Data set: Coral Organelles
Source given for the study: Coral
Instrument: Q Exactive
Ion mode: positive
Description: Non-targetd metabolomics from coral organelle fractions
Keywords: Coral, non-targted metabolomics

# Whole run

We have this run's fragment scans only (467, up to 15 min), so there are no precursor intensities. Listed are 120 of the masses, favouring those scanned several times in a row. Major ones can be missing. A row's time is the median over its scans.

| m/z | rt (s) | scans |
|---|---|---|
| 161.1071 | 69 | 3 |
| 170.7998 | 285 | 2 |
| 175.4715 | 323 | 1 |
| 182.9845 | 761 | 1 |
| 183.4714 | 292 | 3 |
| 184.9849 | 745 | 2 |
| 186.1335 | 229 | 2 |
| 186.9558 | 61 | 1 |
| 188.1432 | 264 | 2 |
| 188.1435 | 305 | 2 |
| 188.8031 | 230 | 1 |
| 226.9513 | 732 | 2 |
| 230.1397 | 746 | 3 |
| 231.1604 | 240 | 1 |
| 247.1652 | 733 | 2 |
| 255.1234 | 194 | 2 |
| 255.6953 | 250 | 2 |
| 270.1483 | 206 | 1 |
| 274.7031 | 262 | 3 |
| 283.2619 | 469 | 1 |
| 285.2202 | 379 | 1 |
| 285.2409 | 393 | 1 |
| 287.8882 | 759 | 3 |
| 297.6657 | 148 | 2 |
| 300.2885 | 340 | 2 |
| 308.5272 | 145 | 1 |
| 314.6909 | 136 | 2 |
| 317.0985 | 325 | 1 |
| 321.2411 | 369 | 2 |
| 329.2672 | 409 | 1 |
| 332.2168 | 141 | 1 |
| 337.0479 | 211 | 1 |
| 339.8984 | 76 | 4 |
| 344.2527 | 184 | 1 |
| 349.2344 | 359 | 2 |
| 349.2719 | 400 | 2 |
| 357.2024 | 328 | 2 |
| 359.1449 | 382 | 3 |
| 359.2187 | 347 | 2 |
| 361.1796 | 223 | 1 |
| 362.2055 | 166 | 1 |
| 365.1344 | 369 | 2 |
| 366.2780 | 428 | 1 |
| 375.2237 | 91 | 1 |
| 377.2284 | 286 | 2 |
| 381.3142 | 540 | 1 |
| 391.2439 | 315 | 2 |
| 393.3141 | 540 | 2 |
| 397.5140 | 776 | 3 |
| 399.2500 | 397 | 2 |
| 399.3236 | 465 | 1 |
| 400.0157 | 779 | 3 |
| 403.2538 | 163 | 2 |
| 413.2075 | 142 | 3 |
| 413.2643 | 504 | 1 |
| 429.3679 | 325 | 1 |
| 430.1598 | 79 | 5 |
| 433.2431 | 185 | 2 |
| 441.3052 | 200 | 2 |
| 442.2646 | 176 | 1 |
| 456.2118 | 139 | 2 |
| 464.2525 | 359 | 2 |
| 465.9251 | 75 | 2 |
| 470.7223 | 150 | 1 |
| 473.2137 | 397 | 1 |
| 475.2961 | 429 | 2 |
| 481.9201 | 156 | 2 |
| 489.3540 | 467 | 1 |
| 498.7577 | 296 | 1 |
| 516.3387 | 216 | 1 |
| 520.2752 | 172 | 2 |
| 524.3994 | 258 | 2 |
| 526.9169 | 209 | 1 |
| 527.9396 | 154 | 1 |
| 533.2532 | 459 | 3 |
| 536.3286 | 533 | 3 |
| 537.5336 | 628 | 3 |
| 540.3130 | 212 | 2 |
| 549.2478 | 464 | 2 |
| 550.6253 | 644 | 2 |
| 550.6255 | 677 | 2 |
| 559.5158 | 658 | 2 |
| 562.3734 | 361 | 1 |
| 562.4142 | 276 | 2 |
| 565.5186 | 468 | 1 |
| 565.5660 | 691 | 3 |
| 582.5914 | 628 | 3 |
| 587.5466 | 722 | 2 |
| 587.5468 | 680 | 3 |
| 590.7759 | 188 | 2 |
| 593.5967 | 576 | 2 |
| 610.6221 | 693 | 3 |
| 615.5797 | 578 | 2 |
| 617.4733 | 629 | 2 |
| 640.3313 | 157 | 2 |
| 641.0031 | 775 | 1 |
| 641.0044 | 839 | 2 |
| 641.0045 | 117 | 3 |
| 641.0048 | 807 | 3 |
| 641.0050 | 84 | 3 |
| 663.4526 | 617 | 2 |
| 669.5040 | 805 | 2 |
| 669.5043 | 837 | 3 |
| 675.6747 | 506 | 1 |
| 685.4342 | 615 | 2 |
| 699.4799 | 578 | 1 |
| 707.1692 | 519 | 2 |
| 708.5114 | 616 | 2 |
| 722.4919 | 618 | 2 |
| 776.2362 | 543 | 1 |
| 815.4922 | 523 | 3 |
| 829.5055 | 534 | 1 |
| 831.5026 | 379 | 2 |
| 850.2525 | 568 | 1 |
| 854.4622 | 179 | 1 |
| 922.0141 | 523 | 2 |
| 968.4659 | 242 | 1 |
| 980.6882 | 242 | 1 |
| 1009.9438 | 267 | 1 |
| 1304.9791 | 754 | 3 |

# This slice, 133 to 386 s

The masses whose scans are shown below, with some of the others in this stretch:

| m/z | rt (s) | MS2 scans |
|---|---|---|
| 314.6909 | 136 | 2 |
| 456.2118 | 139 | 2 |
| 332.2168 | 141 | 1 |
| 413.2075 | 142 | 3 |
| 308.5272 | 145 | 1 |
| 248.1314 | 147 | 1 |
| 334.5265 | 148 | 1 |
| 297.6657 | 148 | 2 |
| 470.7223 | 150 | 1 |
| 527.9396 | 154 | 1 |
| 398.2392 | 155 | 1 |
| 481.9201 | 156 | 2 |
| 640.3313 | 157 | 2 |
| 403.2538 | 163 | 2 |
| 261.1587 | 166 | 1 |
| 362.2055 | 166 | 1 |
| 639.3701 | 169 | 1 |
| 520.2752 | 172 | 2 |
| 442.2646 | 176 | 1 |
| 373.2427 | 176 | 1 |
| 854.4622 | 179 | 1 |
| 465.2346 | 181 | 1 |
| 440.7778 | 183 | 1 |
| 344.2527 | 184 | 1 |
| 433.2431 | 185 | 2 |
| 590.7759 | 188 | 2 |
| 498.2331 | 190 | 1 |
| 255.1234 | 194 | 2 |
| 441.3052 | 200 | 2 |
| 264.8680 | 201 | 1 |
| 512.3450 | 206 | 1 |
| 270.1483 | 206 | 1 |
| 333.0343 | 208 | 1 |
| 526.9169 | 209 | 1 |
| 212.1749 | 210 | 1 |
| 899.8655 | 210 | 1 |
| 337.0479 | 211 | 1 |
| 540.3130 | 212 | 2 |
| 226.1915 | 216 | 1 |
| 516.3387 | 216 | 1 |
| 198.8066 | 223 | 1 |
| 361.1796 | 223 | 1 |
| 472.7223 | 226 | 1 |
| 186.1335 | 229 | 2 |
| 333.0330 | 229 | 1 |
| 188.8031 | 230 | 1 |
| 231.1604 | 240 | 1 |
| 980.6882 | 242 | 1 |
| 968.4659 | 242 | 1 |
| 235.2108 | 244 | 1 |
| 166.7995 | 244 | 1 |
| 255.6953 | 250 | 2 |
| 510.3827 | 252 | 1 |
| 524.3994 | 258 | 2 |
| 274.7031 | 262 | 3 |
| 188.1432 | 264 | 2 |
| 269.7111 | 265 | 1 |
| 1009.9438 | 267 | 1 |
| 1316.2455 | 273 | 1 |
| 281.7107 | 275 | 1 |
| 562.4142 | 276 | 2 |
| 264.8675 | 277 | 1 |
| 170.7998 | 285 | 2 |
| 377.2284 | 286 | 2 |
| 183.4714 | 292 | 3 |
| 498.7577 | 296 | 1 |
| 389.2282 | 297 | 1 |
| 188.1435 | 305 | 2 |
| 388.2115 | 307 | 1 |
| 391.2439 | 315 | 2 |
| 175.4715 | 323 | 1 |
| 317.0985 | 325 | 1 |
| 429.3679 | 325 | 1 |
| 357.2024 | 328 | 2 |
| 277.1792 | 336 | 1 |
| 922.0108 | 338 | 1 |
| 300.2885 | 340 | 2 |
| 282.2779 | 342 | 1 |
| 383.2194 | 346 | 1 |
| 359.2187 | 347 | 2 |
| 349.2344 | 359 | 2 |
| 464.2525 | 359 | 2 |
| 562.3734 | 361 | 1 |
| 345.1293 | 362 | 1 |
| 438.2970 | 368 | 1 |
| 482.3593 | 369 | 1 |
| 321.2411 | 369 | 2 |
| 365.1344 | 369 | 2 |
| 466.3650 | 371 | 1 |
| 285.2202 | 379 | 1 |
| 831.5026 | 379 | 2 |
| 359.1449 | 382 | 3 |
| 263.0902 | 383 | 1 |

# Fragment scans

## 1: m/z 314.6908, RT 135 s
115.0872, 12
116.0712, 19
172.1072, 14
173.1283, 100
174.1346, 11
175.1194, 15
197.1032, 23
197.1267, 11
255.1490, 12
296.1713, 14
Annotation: No annotation.

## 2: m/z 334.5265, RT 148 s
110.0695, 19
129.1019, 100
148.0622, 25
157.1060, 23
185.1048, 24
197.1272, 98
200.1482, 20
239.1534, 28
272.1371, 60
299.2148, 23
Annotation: Unknown.

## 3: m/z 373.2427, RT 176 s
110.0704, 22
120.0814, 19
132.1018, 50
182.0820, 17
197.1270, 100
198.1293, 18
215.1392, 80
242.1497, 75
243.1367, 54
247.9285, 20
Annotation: Fragments with one fitting formula: 132.1018 C6H14NO2+, 120.0814 C8H10N+. Often a marker: 120.0814 (phenylalanine immonium); isomers are possible.

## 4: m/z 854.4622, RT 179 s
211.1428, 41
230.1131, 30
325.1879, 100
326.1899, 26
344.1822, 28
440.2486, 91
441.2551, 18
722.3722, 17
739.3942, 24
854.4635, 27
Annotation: Not annotated.

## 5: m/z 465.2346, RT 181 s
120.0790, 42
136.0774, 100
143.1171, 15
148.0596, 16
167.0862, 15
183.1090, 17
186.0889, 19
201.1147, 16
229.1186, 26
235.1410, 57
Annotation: Ion formula probably C22H33N4O7+.

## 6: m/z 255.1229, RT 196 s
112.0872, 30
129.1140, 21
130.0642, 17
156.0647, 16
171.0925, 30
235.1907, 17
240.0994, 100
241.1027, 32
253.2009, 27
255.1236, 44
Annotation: Ion formula probably C14H15N4O+. This scan alone may not settle the call.

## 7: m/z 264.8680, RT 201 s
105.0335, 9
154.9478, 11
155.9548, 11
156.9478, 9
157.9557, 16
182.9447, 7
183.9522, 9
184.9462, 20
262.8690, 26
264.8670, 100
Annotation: Likely inorganic or metal-containing ion. This scan alone may not settle the call.

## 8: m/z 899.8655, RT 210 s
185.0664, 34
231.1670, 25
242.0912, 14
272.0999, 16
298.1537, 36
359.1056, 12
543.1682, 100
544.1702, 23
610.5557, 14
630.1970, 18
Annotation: Unassigned.

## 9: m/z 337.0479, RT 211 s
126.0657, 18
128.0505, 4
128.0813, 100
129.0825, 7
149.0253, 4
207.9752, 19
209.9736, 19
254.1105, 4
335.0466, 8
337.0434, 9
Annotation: Fragments with one fitting formula: 128.0813 C5H10N3O+, 126.0657 C5H8N3O+.

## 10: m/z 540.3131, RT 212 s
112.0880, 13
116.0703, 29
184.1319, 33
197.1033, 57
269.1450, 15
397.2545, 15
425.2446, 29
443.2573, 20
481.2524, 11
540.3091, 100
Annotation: Fragments with one fitting formula: 116.0703 C5H10NO2+.

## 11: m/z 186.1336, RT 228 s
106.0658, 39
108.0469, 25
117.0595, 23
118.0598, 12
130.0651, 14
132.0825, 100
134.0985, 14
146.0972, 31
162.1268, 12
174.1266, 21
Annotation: No confident match or formula.

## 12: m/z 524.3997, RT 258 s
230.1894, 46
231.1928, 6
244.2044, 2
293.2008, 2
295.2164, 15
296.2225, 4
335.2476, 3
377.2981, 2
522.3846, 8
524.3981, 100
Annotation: Ion formula probably C36H50N3+.

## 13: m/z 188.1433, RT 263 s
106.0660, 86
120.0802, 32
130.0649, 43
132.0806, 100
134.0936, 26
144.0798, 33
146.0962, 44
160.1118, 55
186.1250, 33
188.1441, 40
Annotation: Ion formula probably C13H18N+.

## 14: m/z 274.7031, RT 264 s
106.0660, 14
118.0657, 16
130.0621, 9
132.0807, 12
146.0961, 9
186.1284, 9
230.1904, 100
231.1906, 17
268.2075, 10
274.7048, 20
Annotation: Unassigned.

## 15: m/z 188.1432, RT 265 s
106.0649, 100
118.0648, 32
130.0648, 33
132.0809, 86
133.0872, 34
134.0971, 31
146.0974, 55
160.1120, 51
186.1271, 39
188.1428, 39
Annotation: Ion formula probably C13H18N+.

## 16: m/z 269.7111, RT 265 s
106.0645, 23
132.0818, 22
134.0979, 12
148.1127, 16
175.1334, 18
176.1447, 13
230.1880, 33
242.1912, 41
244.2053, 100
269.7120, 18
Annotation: Unknown.

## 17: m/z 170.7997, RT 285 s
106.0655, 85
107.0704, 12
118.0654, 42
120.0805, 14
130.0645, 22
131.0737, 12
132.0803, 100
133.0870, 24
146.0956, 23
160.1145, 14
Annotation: Not annotated.

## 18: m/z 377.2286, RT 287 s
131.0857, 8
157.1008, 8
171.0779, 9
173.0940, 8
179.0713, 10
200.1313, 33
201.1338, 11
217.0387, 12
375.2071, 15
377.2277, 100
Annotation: Fragments with one fitting formula: 157.1008 C12H13+, 131.0857 C10H11+.

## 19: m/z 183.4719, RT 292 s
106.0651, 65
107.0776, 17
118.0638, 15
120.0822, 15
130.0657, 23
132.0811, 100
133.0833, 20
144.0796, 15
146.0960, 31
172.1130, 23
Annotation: Not annotated.

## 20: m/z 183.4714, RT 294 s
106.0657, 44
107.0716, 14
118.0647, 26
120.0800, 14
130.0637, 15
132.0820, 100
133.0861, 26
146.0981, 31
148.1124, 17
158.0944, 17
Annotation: No confident match or formula.

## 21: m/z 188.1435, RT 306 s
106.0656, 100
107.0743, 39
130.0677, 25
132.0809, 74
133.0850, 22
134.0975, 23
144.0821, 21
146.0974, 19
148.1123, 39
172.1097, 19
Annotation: Ion formula C13H18N+; adduct and structure open. This scan alone may not settle the call.

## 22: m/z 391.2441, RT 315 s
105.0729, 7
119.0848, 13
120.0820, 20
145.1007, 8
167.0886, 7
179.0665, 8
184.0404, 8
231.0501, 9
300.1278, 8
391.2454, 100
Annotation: Fragments with one fitting formula: 145.1007 C11H13+.

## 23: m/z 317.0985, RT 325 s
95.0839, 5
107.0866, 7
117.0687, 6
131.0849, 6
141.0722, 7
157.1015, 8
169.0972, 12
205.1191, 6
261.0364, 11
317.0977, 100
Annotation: Losses from the precursor: C4H8 to 261.0364. Fragments with one fitting formula: 169.0972 C8H13N2O2+, 157.1015 C12H13+.

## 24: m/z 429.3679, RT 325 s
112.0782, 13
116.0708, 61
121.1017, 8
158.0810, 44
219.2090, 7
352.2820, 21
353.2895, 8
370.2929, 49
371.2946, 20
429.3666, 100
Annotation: Fragments with one fitting formula: 158.0810 C7H12NO3+, 121.1017 C9H13+, 116.0708 C5H10NO2+.

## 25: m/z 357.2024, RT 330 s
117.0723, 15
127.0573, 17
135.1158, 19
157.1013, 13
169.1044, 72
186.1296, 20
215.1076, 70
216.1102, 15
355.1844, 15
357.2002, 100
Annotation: Fragments with one fitting formula: 157.1013 C12H13+.

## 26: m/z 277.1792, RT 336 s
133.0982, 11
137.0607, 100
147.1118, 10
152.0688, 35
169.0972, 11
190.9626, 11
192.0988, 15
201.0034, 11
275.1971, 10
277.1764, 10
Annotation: Unknown.

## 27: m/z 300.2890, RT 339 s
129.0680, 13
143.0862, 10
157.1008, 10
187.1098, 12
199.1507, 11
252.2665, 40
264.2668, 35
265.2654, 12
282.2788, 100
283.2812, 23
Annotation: Ion formula probably C18H38NO2+.

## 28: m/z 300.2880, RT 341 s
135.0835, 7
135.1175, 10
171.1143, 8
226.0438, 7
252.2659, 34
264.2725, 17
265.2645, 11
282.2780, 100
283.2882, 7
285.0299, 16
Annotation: Losses from the precursor: H2O to 282.2780.

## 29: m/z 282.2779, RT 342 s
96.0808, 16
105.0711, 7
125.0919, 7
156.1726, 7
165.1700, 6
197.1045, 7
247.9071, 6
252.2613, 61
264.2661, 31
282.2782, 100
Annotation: Fragments with one fitting formula: 96.0808 C6H10N+.

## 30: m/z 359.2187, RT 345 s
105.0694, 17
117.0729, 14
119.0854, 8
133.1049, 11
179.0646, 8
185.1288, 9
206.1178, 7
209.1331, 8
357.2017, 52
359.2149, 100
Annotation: Fragments with one fitting formula: 119.0854 C9H11+, 105.0694 C8H9+.

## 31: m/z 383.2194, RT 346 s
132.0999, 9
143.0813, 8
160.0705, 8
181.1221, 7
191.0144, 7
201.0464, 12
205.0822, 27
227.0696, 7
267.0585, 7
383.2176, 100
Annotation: Ion formula probably C22H32NaO4+.

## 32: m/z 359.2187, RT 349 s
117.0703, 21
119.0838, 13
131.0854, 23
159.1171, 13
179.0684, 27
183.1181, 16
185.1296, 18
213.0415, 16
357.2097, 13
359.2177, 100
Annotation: Fragments with one fitting formula: 159.1171 C12H15+, 131.0854 C10H11+, 117.0703 C9H9+.

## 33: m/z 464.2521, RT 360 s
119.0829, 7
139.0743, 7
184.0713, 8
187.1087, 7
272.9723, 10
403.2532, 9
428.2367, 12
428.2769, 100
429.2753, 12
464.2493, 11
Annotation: No confident match or formula.

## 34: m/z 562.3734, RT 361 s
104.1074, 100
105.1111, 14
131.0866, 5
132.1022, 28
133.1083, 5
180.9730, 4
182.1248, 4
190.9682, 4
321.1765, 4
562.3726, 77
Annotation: [M+H]+ of C32H51NO7; a weak lead is LDGCC 22:6, CCC=CCC=CCC=CCC=CCC=CCC=CCCC(=O)OCC(O)COC(OCC[N+](C)(C)C)C(=O)[O-] or something close to it. This scan alone may not settle the call.

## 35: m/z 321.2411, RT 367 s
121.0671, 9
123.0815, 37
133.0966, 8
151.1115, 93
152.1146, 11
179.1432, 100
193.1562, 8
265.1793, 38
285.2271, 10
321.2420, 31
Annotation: Ion formula probably C20H33O3+. This scan alone may not settle the call.
Ranked candidates for C20H32O3 [M+H]+: 12,15-Epoxy-13,14-dimethyloctadeca-12,14,16-trienoic acid, CC=Cc1oc(CCCCCCCCCCC(=O)O)c(C)c1C, p=0.36 | 6-Oxocativic acid, CC1=CC(=O)C2C(C)(C)CCCC2(C)C1CCC(C)CC(=O)O, p=0.06 | not listed, p=0.58

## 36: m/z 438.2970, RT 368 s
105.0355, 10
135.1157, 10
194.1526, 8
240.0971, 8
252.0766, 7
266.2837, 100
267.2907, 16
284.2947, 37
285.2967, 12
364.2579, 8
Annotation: Ion formula probably C21H45NO6P+. This scan alone may not settle the call.

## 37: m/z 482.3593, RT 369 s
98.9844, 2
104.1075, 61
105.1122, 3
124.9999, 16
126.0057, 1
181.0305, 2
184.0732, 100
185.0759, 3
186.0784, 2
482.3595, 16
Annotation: Likely the lipid LPC O-16:0 (C24H52NO6P, [M+H]+).

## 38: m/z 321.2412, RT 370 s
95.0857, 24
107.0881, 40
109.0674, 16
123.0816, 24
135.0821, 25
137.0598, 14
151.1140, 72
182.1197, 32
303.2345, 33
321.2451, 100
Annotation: Fragments with one fitting formula: 95.0857 C7H11+.

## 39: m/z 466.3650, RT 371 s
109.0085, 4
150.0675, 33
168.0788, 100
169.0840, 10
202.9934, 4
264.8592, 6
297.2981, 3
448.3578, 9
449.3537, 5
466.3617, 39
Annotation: Formula candidates: C24H53NO5P+ 0.34.

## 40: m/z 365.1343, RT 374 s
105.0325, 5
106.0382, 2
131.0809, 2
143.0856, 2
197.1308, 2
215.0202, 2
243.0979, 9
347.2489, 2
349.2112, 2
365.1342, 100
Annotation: Fragments with one fitting formula: 143.0856 C11H11+.

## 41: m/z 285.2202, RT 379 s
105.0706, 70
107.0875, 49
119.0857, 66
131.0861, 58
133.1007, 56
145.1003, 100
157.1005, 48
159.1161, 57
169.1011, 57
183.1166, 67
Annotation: Ion formula probably C20H29O+. This scan alone may not settle the call.

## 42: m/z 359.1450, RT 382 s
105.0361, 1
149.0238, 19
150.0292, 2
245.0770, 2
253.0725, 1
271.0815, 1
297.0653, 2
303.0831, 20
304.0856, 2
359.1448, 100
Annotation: Formula candidates: C15H23N2O8+ 0.33. Losses from the precursor: C4H8 to 303.0831.

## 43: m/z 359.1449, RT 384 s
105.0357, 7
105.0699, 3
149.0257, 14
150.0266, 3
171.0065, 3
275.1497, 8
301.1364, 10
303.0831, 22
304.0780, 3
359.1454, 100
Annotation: Losses from the precursor: C4H8 to 303.0831. Fragments with one fitting formula: 105.0699 C8H9+.

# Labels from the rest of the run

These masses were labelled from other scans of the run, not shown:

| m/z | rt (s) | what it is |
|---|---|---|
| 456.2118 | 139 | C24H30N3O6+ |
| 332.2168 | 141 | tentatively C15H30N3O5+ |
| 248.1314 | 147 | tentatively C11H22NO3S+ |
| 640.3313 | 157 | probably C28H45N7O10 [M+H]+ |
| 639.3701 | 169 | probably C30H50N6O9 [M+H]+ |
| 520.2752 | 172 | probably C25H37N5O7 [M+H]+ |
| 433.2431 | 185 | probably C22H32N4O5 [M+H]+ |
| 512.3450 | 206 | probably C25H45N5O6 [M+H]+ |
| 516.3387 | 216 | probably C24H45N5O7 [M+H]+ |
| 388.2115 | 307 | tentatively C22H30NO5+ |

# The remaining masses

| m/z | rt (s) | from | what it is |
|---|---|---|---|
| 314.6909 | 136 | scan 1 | unassigned |
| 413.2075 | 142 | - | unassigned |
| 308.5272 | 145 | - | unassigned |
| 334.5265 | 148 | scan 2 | unassigned |
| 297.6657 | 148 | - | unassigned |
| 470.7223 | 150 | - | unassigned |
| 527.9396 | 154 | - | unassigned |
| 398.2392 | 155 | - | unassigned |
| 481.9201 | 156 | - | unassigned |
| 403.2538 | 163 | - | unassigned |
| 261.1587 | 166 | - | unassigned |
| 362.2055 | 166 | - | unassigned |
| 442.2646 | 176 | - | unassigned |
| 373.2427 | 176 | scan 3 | unassigned |
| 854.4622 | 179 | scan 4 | unassigned |
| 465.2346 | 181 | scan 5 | tentatively C22H33N4O7+ |
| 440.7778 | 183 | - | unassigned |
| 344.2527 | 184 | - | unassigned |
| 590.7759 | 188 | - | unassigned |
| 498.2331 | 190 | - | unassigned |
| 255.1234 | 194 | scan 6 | tentatively C14H15N4O+ |
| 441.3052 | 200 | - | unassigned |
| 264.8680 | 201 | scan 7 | probably an inorganic or metal-containing ion |
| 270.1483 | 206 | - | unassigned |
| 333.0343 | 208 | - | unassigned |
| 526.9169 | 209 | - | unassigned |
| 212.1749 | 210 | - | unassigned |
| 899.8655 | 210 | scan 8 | unassigned |
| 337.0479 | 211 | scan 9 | unassigned |
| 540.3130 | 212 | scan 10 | unassigned |
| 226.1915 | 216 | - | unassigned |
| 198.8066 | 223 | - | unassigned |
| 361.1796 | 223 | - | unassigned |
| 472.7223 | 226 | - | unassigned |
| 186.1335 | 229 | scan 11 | unassigned |
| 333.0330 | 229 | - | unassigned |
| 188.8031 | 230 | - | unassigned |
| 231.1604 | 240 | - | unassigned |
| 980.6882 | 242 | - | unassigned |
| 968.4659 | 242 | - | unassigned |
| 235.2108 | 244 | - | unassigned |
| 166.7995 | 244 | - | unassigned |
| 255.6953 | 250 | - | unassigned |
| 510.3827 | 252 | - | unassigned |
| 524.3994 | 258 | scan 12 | tentatively C36H50N3+ |
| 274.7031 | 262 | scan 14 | unassigned |
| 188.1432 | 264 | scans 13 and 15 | tentatively C13H18N+ |
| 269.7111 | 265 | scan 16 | unassigned |
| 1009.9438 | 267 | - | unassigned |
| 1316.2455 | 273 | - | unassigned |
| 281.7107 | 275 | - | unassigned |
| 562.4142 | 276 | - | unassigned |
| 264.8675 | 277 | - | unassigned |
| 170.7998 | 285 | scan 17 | unassigned |
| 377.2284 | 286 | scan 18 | unassigned |
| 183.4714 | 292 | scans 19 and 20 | unassigned |
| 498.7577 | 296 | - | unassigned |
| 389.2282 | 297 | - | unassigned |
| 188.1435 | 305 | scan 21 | probably C13H18N+ |
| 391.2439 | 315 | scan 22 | unassigned |
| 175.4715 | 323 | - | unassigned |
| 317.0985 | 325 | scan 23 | unassigned |
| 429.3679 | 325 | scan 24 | unassigned |
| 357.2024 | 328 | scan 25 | unassigned |
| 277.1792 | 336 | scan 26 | unassigned |
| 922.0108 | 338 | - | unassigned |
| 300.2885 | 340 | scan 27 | tentatively C18H38NO2+ |
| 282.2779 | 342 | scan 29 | unassigned |
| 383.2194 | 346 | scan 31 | tentatively C22H32NaO4+ |
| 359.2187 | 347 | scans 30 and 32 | unassigned |
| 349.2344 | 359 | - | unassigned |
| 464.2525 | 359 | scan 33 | unassigned |
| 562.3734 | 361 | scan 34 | tentatively LDGCC 22:6 or an isomer, C32H51NO7 [M+H]+ |
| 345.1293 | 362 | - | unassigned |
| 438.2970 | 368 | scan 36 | tentatively C21H45NO6P+ |
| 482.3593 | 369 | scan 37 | likely LPC O-16:0, C24H52NO6P [M+H]+ |
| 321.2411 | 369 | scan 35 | tentatively C20H33O3+ |
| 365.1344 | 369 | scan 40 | unassigned |
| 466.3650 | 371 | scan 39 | unassigned |
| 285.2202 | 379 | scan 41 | tentatively C20H29O+ |
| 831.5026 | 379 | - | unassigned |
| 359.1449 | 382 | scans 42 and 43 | unassigned |
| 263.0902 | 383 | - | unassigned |